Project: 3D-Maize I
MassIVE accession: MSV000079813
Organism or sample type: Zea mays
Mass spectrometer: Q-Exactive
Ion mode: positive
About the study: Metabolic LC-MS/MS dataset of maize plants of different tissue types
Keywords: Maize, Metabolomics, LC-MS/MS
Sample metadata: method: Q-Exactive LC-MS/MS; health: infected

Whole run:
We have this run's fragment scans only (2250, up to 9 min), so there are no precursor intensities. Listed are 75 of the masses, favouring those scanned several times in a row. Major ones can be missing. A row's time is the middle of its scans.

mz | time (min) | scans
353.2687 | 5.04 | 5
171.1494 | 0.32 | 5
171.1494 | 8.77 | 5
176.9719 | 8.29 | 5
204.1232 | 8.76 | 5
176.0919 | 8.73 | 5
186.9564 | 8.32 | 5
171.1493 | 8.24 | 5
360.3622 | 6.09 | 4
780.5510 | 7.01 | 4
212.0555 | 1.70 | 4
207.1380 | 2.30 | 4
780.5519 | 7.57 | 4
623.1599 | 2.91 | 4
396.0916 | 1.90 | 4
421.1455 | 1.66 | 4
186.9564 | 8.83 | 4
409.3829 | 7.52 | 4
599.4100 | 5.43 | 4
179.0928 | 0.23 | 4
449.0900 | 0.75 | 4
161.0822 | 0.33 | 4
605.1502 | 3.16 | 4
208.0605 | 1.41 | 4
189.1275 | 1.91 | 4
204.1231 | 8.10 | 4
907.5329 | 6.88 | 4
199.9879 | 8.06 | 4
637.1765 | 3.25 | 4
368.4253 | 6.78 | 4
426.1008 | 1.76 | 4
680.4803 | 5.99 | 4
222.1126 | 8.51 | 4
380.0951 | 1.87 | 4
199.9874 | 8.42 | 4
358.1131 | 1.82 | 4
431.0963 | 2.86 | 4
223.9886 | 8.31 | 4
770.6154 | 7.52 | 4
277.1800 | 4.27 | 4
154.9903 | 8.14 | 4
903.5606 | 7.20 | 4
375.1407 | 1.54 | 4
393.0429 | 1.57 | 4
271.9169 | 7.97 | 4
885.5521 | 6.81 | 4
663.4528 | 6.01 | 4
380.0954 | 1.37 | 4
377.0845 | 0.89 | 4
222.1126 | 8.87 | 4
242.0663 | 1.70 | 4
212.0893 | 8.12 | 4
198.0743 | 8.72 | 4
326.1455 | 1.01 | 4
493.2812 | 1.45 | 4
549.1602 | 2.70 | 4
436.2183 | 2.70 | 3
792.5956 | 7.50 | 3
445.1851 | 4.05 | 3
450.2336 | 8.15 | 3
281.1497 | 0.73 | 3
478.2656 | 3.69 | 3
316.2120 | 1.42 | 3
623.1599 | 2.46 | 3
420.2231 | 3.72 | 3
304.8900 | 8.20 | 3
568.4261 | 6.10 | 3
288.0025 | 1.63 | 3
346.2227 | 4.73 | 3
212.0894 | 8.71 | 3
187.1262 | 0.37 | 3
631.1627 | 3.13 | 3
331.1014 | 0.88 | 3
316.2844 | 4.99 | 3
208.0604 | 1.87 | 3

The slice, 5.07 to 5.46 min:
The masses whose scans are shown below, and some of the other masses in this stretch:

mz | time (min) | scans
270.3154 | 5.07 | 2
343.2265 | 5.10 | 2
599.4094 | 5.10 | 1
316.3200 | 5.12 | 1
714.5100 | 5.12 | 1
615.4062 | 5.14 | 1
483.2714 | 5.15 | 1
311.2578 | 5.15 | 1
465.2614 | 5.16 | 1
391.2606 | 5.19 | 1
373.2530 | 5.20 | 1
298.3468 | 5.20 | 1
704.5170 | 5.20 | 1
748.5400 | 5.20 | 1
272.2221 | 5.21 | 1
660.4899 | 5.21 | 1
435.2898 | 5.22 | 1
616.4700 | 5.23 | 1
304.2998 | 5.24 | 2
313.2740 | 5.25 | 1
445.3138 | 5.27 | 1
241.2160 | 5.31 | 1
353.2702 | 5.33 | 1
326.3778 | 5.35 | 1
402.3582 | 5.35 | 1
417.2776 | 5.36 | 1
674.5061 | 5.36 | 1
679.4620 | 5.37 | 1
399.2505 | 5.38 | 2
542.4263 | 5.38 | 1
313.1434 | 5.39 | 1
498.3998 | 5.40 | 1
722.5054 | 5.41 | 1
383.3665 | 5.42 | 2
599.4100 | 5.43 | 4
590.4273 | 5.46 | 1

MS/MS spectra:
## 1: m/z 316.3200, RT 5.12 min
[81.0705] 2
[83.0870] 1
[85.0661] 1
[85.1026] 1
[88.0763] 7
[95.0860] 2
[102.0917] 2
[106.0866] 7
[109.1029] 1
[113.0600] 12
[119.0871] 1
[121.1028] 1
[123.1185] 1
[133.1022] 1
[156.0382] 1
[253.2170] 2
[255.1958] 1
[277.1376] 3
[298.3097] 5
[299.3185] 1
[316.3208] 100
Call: The ion is C19H42NO2+. Confidence 1.00.
Peak formulas, by exact mass:
- 316.3208 = C19H42NO2+ precursor
- 298.3097 = C19H40NO+ (H2O lost)
- 95.0860 = C7H11+
- 81.0705 = C6H9+

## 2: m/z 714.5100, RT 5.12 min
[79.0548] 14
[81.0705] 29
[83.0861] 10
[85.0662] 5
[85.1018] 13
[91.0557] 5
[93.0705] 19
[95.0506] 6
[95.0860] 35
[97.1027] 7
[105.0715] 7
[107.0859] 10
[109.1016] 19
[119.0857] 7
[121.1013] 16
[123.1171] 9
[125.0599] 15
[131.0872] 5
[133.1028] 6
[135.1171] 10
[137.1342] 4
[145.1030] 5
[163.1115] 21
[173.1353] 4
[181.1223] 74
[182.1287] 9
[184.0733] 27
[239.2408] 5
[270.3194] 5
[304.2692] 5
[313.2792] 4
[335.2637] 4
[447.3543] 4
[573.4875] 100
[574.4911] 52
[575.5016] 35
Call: The ion is C39H73NO8P+. Confidence 0.93. Likely class: Glycerophospholipids. This scan alone may not settle the call.
Peak formulas, by exact mass:
- 573.4875 = C37H65O4+ (C2H8NO4P lost)
- 184.0733 = C5H15NO4P+
- 181.1223 = C11H17O2+
- 163.1115 = C11H15O+
- 135.1171 = C10H15+
- 125.0599 = C7H9O2+
- 123.1171 = C9H15+
- 121.1013 = C9H13+
- 119.0857 = C9H11+
- 109.1016 = C8H13+
- 107.0859 = C8H11+
- 95.0860 = C7H11+
- 93.0705 = C7H9+
- 85.1018 = C6H13+
- 83.0861 = C6H11+
- 81.0705 = C6H9+
- 79.0548 = C6H7+

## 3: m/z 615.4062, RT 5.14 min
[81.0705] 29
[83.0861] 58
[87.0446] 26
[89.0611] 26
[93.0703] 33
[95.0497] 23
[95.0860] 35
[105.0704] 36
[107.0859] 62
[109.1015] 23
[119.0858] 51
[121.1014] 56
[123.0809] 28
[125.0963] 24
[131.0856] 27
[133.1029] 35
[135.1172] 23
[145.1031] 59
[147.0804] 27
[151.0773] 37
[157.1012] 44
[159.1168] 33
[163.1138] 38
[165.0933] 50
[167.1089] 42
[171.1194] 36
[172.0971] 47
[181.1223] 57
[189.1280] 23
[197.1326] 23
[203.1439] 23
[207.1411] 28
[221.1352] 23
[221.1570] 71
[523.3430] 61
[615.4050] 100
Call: Best ion formula, uncertain: C40H55O5+. Confidence 0.67.
Peak formulas, by exact mass:
- 615.4050 = C40H55O5+ precursor
- 523.3430 = C33H47O5+ (C7H8 lost)
- 203.1439 = C14H19O+
- 197.1326 = C15H17+
- 189.1280 = C13H17O+
- 181.1223 = C11H17O2+
- 159.1168 = C12H15+
- 157.1012 = C12H13+
- 147.0804 = C10H11O+
- 135.1172 = C10H15+
- 131.0856 = C10H11+
- 125.0963 = C8H13O+
- 123.0809 = C8H11O+
- 121.1014 = C9H13+
- 119.0858 = C9H11+
- 109.1015 = C8H13+
- 107.0859 = C8H11+
- 105.0704 = C8H9+
- 95.0860 = C7H11+
- 95.0497 = C6H7O+
- 93.0703 = C7H9+
- 87.0446 = C4H7O2+
- 83.0861 = C6H11+
- 81.0705 = C6H9+

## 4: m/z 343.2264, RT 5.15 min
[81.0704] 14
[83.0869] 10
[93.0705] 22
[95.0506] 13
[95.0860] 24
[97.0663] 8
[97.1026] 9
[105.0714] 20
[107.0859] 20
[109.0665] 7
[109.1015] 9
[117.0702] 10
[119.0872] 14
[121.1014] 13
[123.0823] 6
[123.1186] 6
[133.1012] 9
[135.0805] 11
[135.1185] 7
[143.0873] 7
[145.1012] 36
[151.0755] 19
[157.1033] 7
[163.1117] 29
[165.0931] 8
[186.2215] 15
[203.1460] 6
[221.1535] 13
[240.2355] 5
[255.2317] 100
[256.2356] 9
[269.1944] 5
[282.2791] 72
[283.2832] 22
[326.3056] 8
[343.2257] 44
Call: The ion is C22H31O3+. This scan alone may not settle the call.

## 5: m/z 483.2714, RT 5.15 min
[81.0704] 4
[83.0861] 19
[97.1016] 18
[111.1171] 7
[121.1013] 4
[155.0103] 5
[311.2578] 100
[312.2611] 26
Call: Ion C22H44O9P+, likely [M+H]+ of C22H43O9P; structure open. Confidence 0.97.
Peak formulas, by exact mass:
- 311.2578 = C19H35O3+ (C3H9O6P lost)
- 155.0103 = C3H8O5P+
- 121.1013 = C9H13+
- 111.1171 = C8H15+
- 97.1016 = C7H13+
- 83.0861 = C6H11+
- 81.0704 = C6H9+

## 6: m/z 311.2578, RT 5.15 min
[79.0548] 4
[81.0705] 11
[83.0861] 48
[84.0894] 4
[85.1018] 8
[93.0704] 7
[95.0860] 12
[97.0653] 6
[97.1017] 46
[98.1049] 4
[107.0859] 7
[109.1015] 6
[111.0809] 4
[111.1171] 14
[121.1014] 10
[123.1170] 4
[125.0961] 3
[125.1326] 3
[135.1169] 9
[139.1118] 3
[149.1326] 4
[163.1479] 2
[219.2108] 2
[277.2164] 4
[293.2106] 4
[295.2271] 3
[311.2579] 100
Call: The ion is C19H35O3+. Confidence 1.00. Likely class: Glycerolipids. May be an in-source fragment.
Peak formulas, by exact mass:
- 311.2579 = C19H35O3+ precursor
- 295.2271 = C18H31O3+ (CH4 lost)
- 277.2164 = C18H29O2+
- 219.2108 = C16H27+ (C3H8O3 lost)
- 163.1479 = C12H19+ (C7H16O3 lost)
- 149.1326 = C11H17+ (C8H18O3 lost)
- 139.1118 = C9H15O+ (C10H20O2 lost)
- 135.1169 = C10H15+ (C9H20O3 lost)
- 125.1326 = C9H17+ (C10H18O3 lost)
- 125.0961 = C8H13O+ (C11H22O2 lost)
- 123.1170 = C9H15+ (C10H20O3 lost)
- 121.1014 = C9H13+ (C10H22O3 lost)
- 111.1171 = C8H15+
- 111.0809 = C7H11O+
- 109.1015 = C8H13+
- 107.0859 = C8H11+
- 97.1017 = C7H13+
- 97.0653 = C6H9O+
- 95.0860 = C7H11+
- 93.0704 = C7H9+
- 85.1018 = C6H13+
- 83.0861 = C6H11+
- 81.0705 = C6H9+
- 79.0548 = C6H7+

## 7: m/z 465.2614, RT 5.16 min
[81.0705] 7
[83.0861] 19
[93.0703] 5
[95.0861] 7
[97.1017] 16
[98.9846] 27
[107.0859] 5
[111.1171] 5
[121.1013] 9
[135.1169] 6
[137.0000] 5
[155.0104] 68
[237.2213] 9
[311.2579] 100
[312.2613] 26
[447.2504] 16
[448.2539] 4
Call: Appears at about the same time as scan 5, and the two masses fit one molecule, C22H43O9P, as [M+H]+ there and [M+H-H2O]+ here. That would make the ion C22H42O8P+.
Peak formulas, by exact mass:
- 447.2504 = C22H40O7P+ (H2O lost)
- 311.2579 = C19H35O3+ (C3H7O5P lost)
- 237.2213 = C16H29O+
- 155.0104 = C3H8O5P+
- 137.0000 = C3H6O4P+
- 135.1169 = C10H15+
- 121.1013 = C9H13+
- 111.1171 = C8H15+
- 107.0859 = C8H11+
- 98.9846 = H4O4P+
- 97.1017 = C7H13+
- 95.0861 = C7H11+
- 93.0703 = C7H9+
- 83.0861 = C6H11+
- 81.0705 = C6H9+

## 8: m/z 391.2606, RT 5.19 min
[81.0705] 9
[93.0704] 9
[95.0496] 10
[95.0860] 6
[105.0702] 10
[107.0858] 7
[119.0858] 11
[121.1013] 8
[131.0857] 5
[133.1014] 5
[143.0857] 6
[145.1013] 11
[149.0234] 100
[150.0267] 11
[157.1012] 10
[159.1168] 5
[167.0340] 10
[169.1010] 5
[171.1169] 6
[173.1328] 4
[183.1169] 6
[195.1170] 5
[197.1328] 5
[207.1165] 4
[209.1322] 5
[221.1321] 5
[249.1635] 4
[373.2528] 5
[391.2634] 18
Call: Fragments with one fitting formula: 171.1169 C13H15+, 169.1010 C13H13+, 159.1168 C12H15+, 157.1012 C12H13+, 145.1013 C11H13+, 143.0857 C11H11+, 133.1014 C10H13+, 131.0857 C10H11+, 121.1013 C9H13+, 119.0858 C9H11+, 107.0858 C8H11+, 105.0702 C8H9+, 95.0860 C7H11+, 95.0496 C6H7O+, 93.0704 C7H9+, 81.0705 C6H9+. Formula candidates: C20H40O5P+, score 0.48; C22H35N2O4+, score 0.35. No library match.

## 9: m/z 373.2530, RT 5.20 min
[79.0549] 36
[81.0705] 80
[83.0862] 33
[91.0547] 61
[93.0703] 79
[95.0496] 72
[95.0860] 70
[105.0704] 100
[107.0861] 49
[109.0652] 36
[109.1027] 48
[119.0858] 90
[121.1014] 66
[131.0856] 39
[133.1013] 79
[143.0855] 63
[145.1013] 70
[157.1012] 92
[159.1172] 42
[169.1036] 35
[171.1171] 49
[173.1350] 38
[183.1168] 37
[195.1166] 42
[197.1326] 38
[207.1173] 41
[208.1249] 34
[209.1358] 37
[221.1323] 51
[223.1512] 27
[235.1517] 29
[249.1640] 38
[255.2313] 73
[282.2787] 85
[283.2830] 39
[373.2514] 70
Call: Formula candidates: C27H33O+, score 0.76. Under C27H33O+: peaks explained: 249.1640 C19H21+, 221.1323 C17H17+, 207.1173 C16H15+, 197.1326 C15H17+, 195.1166 C15H15+, 183.1168 C14H15+, 171.1171 C13H15+, 159.1172 C12H15+, 157.1012 C12H13+, 145.1013 C11H13+, 143.0855 C11H11+, 133.1013 C10H13+, 131.0856 C10H11+, 121.1014 C9H13+, 119.0858 C9H11+, 109.0652 C7H9O+, 107.0861 C8H11+, 105.0704 C8H9+, 95.0860 C7H11+, 95.0496 C6H7O+, 93.0703 C7H9+, 91.0547 C7H7+, 83.0862 C6H11+, 81.0705 C6H9+, 79.0549 C6H7+. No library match. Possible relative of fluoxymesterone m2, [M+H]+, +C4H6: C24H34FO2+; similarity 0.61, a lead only.

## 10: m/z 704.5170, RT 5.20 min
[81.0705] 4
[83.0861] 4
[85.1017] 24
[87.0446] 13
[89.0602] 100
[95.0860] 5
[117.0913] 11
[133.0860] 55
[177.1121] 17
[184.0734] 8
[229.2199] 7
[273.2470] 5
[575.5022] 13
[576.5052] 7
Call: Tentatively CCCCCCCCCCOCCOCCOCCOCCOCCOCCOCCOCCOCCOCCOCCOCCO or a related isomer (C34H70O13, [M+NH4]+). Confidence 0.53. Likely class: Organooxygen compounds.
Peak formulas, by exact mass:
- 177.1121 = C8H17O4+
- 133.0860 = C6H13O3+
- 117.0913 = C6H13O2+
- 95.0860 = C7H11+
- 89.0602 = C4H9O2+
- 87.0446 = C4H7O2+
- 85.1017 = C6H13+
- 83.0861 = C6H11+
- 81.0705 = C6H9+

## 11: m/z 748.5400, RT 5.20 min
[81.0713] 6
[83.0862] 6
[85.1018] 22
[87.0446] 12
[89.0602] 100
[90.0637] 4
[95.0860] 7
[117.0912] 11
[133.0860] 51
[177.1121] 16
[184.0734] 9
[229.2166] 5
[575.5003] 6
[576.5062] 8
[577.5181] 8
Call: Best ion formula, uncertain: C36H78NO14+. Confidence 0.56.
Peak formulas, by exact mass:
- 229.2166 = C14H29O2+
- 177.1121 = C8H17O4+
- 133.0860 = C6H13O3+
- 117.0912 = C6H13O2+
- 95.0860 = C7H11+
- 89.0602 = C4H9O2+
- 87.0446 = C4H7O2+
- 85.1018 = C6H13+
- 83.0862 = C6H11+
Structure candidates for C36H74O14 [M+NH4]+, most likely first:
- CCCCCCCCCCOCCOCCOCCOCCOCCOCCOCCOCCOCCOCCOCCOCCOCCO: 34%
- something else: 66%

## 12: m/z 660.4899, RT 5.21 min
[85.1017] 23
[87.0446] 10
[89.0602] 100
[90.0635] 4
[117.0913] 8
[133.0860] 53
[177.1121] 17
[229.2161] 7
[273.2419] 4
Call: Tentatively CCCCCCCCCCOCCOCCOCCOCCOCCOCCOCCOCCOCCOCCOCCO or a related isomer (C32H66O12, [M+NH4]+). Confidence 0.58. Likely class: Organooxygen compounds.
Peak formulas, by exact mass:
- 273.2419 = C16H33O3+
- 229.2161 = C14H29O2+
- 177.1121 = C8H17O4+
- 133.0860 = C6H13O3+
- 117.0913 = C6H13O2+
- 89.0602 = C4H9O2+
- 87.0446 = C4H7O2+
- 85.1017 = C6H13+

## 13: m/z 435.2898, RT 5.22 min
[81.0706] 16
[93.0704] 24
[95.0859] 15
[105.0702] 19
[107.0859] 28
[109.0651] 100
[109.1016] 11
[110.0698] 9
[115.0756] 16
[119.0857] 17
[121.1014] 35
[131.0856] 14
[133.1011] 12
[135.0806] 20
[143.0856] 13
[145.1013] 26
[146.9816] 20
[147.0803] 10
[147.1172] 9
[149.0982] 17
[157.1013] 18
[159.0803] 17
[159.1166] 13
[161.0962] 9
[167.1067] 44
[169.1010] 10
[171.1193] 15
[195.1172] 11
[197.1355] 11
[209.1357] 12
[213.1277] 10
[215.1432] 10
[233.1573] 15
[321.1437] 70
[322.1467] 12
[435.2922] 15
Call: Best ion formula, uncertain: C29H39O3+. This scan alone may not settle the call. Confidence 0.89.
Peak formulas, by exact mass:
- 435.2922 = C29H39O3+ precursor
- 215.1432 = C15H19O+
- 213.1277 = C15H17O+
- 195.1172 = C15H15+
- 169.1010 = C13H13+
- 167.1067 = C10H15O2+
- 161.0962 = C11H13O+
- 159.1166 = C12H15+
- 159.0803 = C11H11O+
- 157.1013 = C12H13+
- 147.1172 = C11H15+
- 147.0803 = C10H11O+
- 145.1013 = C11H13+
- 143.0856 = C11H11+
- 135.0806 = C9H11O+
- 133.1011 = C10H13+
- 131.0856 = C10H11+
- 121.1014 = C9H13+
- 119.0857 = C9H11+
- 115.0756 = C6H11O2+
- 109.1016 = C8H13+
- 109.0651 = C7H9O+
- 107.0859 = C8H11+
- 105.0702 = C8H9+
- 95.0859 = C7H11+
- 93.0704 = C7H9+
- 81.0706 = C6H9+

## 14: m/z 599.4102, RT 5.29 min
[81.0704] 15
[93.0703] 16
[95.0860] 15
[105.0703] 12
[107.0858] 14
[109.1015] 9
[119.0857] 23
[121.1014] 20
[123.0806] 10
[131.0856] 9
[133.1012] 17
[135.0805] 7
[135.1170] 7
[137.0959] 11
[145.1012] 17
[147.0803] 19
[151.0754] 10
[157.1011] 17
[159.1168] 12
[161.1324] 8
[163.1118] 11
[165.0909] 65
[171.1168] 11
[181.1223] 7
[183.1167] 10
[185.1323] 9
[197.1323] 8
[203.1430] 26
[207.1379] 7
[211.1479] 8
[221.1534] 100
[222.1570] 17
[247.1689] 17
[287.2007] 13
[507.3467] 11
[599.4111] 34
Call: Best ion formula, uncertain: C40H55O4+. Confidence 0.81.
Peak formulas, by exact mass:
- 599.4111 = C40H55O4+ precursor
- 507.3467 = C33H47O4+ (C7H8 lost)
- 287.2007 = C19H27O2+
- 247.1689 = C16H23O2+
- 221.1534 = C14H21O2+
- 211.1479 = C16H19+
- 207.1379 = C13H19O2+
- 203.1430 = C14H19O+
- 197.1323 = C15H17+
- 185.1323 = C14H17+
- 183.1167 = C14H15+
- 181.1223 = C11H17O2+
- 171.1168 = C13H15+
- 165.0909 = C10H13O2+
- 163.1118 = C11H15O+
- 161.1324 = C12H17+
- 159.1168 = C12H15+
- 157.1011 = C12H13+
- 151.0754 = C9H11O2+
- 147.0803 = C10H11O+
- 145.1012 = C11H13+
- 137.0959 = C9H13O+
- 135.1170 = C10H15+
- 135.0805 = C9H11O+
- 133.1012 = C10H13+
- 131.0856 = C10H11+
- 123.0806 = C8H11O+
- 121.1014 = C9H13+
- 119.0857 = C9H11+
- 109.1015 = C8H13+
- 107.0858 = C8H11+
- 105.0703 = C8H9+
- 95.0860 = C7H11+
- 93.0703 = C7H9+
- 81.0704 = C6H9+

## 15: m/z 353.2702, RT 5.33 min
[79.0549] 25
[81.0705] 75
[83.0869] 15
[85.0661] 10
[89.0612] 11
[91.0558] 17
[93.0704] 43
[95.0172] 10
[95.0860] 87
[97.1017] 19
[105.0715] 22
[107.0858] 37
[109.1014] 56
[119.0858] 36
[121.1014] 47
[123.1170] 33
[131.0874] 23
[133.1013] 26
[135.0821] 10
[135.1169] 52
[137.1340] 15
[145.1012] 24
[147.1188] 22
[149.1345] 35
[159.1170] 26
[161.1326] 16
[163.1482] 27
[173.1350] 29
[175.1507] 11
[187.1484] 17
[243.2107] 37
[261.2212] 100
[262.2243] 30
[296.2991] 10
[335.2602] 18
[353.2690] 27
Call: Tentatively the lipid MG 18:3 (C21H36O4, [M+H]+). Confidence 0.51.
Peak formulas, by exact mass:
- 353.2690 = C21H37O4+ precursor
- 335.2602 = C21H35O3+ (H2O lost)
- 261.2212 = C18H29O+ (C3H8O3 lost)
- 243.2107 = C18H27+
- 187.1484 = C14H19+
- 163.1482 = C12H19+ (C9H18O4 lost)
- 161.1326 = C12H17+ (C9H20O4 lost)
- 159.1170 = C12H15+
- 145.1012 = C11H13+
- 135.1169 = C10H15+
- 133.1013 = C10H13+
- 123.1170 = C9H15+
- 121.1014 = C9H13+
- 119.0858 = C9H11+
- 109.1014 = C8H13+
- 107.0858 = C8H11+
- 97.1017 = C7H13+
- 95.0860 = C7H11+
- 93.0704 = C7H9+
- 81.0705 = C6H9+
- 79.0549 = C6H7+

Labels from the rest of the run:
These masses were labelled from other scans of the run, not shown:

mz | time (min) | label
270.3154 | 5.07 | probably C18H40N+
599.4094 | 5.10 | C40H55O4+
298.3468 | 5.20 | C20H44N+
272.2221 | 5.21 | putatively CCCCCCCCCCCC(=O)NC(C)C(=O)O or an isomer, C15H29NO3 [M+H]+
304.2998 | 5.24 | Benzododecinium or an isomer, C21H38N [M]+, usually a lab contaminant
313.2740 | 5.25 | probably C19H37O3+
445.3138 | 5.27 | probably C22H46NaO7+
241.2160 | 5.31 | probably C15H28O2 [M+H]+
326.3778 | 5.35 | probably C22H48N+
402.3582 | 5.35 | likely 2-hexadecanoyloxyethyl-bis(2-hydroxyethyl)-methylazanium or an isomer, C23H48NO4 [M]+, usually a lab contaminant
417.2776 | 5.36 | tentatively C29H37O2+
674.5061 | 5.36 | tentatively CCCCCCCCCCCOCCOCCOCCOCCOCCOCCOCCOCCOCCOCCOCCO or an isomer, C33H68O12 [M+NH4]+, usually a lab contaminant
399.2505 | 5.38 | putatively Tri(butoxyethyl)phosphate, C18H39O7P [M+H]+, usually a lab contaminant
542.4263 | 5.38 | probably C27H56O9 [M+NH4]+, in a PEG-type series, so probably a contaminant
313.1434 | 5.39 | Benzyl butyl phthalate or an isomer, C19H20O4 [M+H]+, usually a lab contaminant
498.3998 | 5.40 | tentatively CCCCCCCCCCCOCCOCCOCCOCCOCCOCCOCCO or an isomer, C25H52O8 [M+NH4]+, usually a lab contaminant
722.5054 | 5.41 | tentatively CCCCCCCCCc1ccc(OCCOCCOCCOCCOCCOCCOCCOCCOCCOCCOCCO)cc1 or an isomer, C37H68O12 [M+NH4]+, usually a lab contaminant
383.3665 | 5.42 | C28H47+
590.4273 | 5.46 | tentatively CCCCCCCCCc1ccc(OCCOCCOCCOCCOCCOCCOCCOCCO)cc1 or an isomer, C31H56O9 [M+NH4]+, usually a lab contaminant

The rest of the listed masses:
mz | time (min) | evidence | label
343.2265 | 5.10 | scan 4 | probably C22H31O3+
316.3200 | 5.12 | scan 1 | C19H42NO2+
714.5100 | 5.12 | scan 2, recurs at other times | probably C39H73NO8P+ (perhaps background, or a peak's tail)
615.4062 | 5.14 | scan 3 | tentatively C40H55O5+
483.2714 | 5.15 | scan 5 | probably C22H43O9P [M+H]+
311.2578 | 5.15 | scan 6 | C19H35O3+
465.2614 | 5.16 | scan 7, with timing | probably [M+H-H2O]+ of the molecule that gives 483.2714 (C22H43O9P)
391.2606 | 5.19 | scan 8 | unknown
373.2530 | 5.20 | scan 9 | unknown
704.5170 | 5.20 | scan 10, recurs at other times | tentatively CCCCCCCCCCOCCOCCOCCOCCOCCOCCOCCOCCOCCOCCOCCOCCO or an isomer, C34H70O13 [M+NH4]+, usually a lab contaminant (perhaps background, or a peak's tail)
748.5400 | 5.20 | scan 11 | tentatively C36H78NO14+
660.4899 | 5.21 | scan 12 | tentatively CCCCCCCCCCOCCOCCOCCOCCOCCOCCOCCOCCOCCOCCOCCO or an isomer, C32H66O12 [M+NH4]+, usually a lab contaminant
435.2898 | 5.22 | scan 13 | tentatively C29H39O3+
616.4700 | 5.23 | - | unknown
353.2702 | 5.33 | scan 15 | tentatively MG 18:3, C21H36O4 [M+H]+
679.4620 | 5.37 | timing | probably [M+Na]+ of the molecule that gives 674.5061 (C33H68O12), usually a lab contaminant
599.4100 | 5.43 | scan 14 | tentatively C40H55O4+

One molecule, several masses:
- At 5.15 min, 2 masses probably come from one molecule, C22H43O9P: 483.2714 [M+H]+ and 465.2614 [M+H-H2O]+.
- At 5.36 min, 2 masses probably come from one molecule, tentatively CCCCCCCCCCCOCCOCCOCCOCCOCCOCCOCCOCCOCCOCCOCCO or an isomer (C33H68O12), usually a lab contaminant: 674.5061 [M+NH4]+ and 679.4620 [M+Na]+.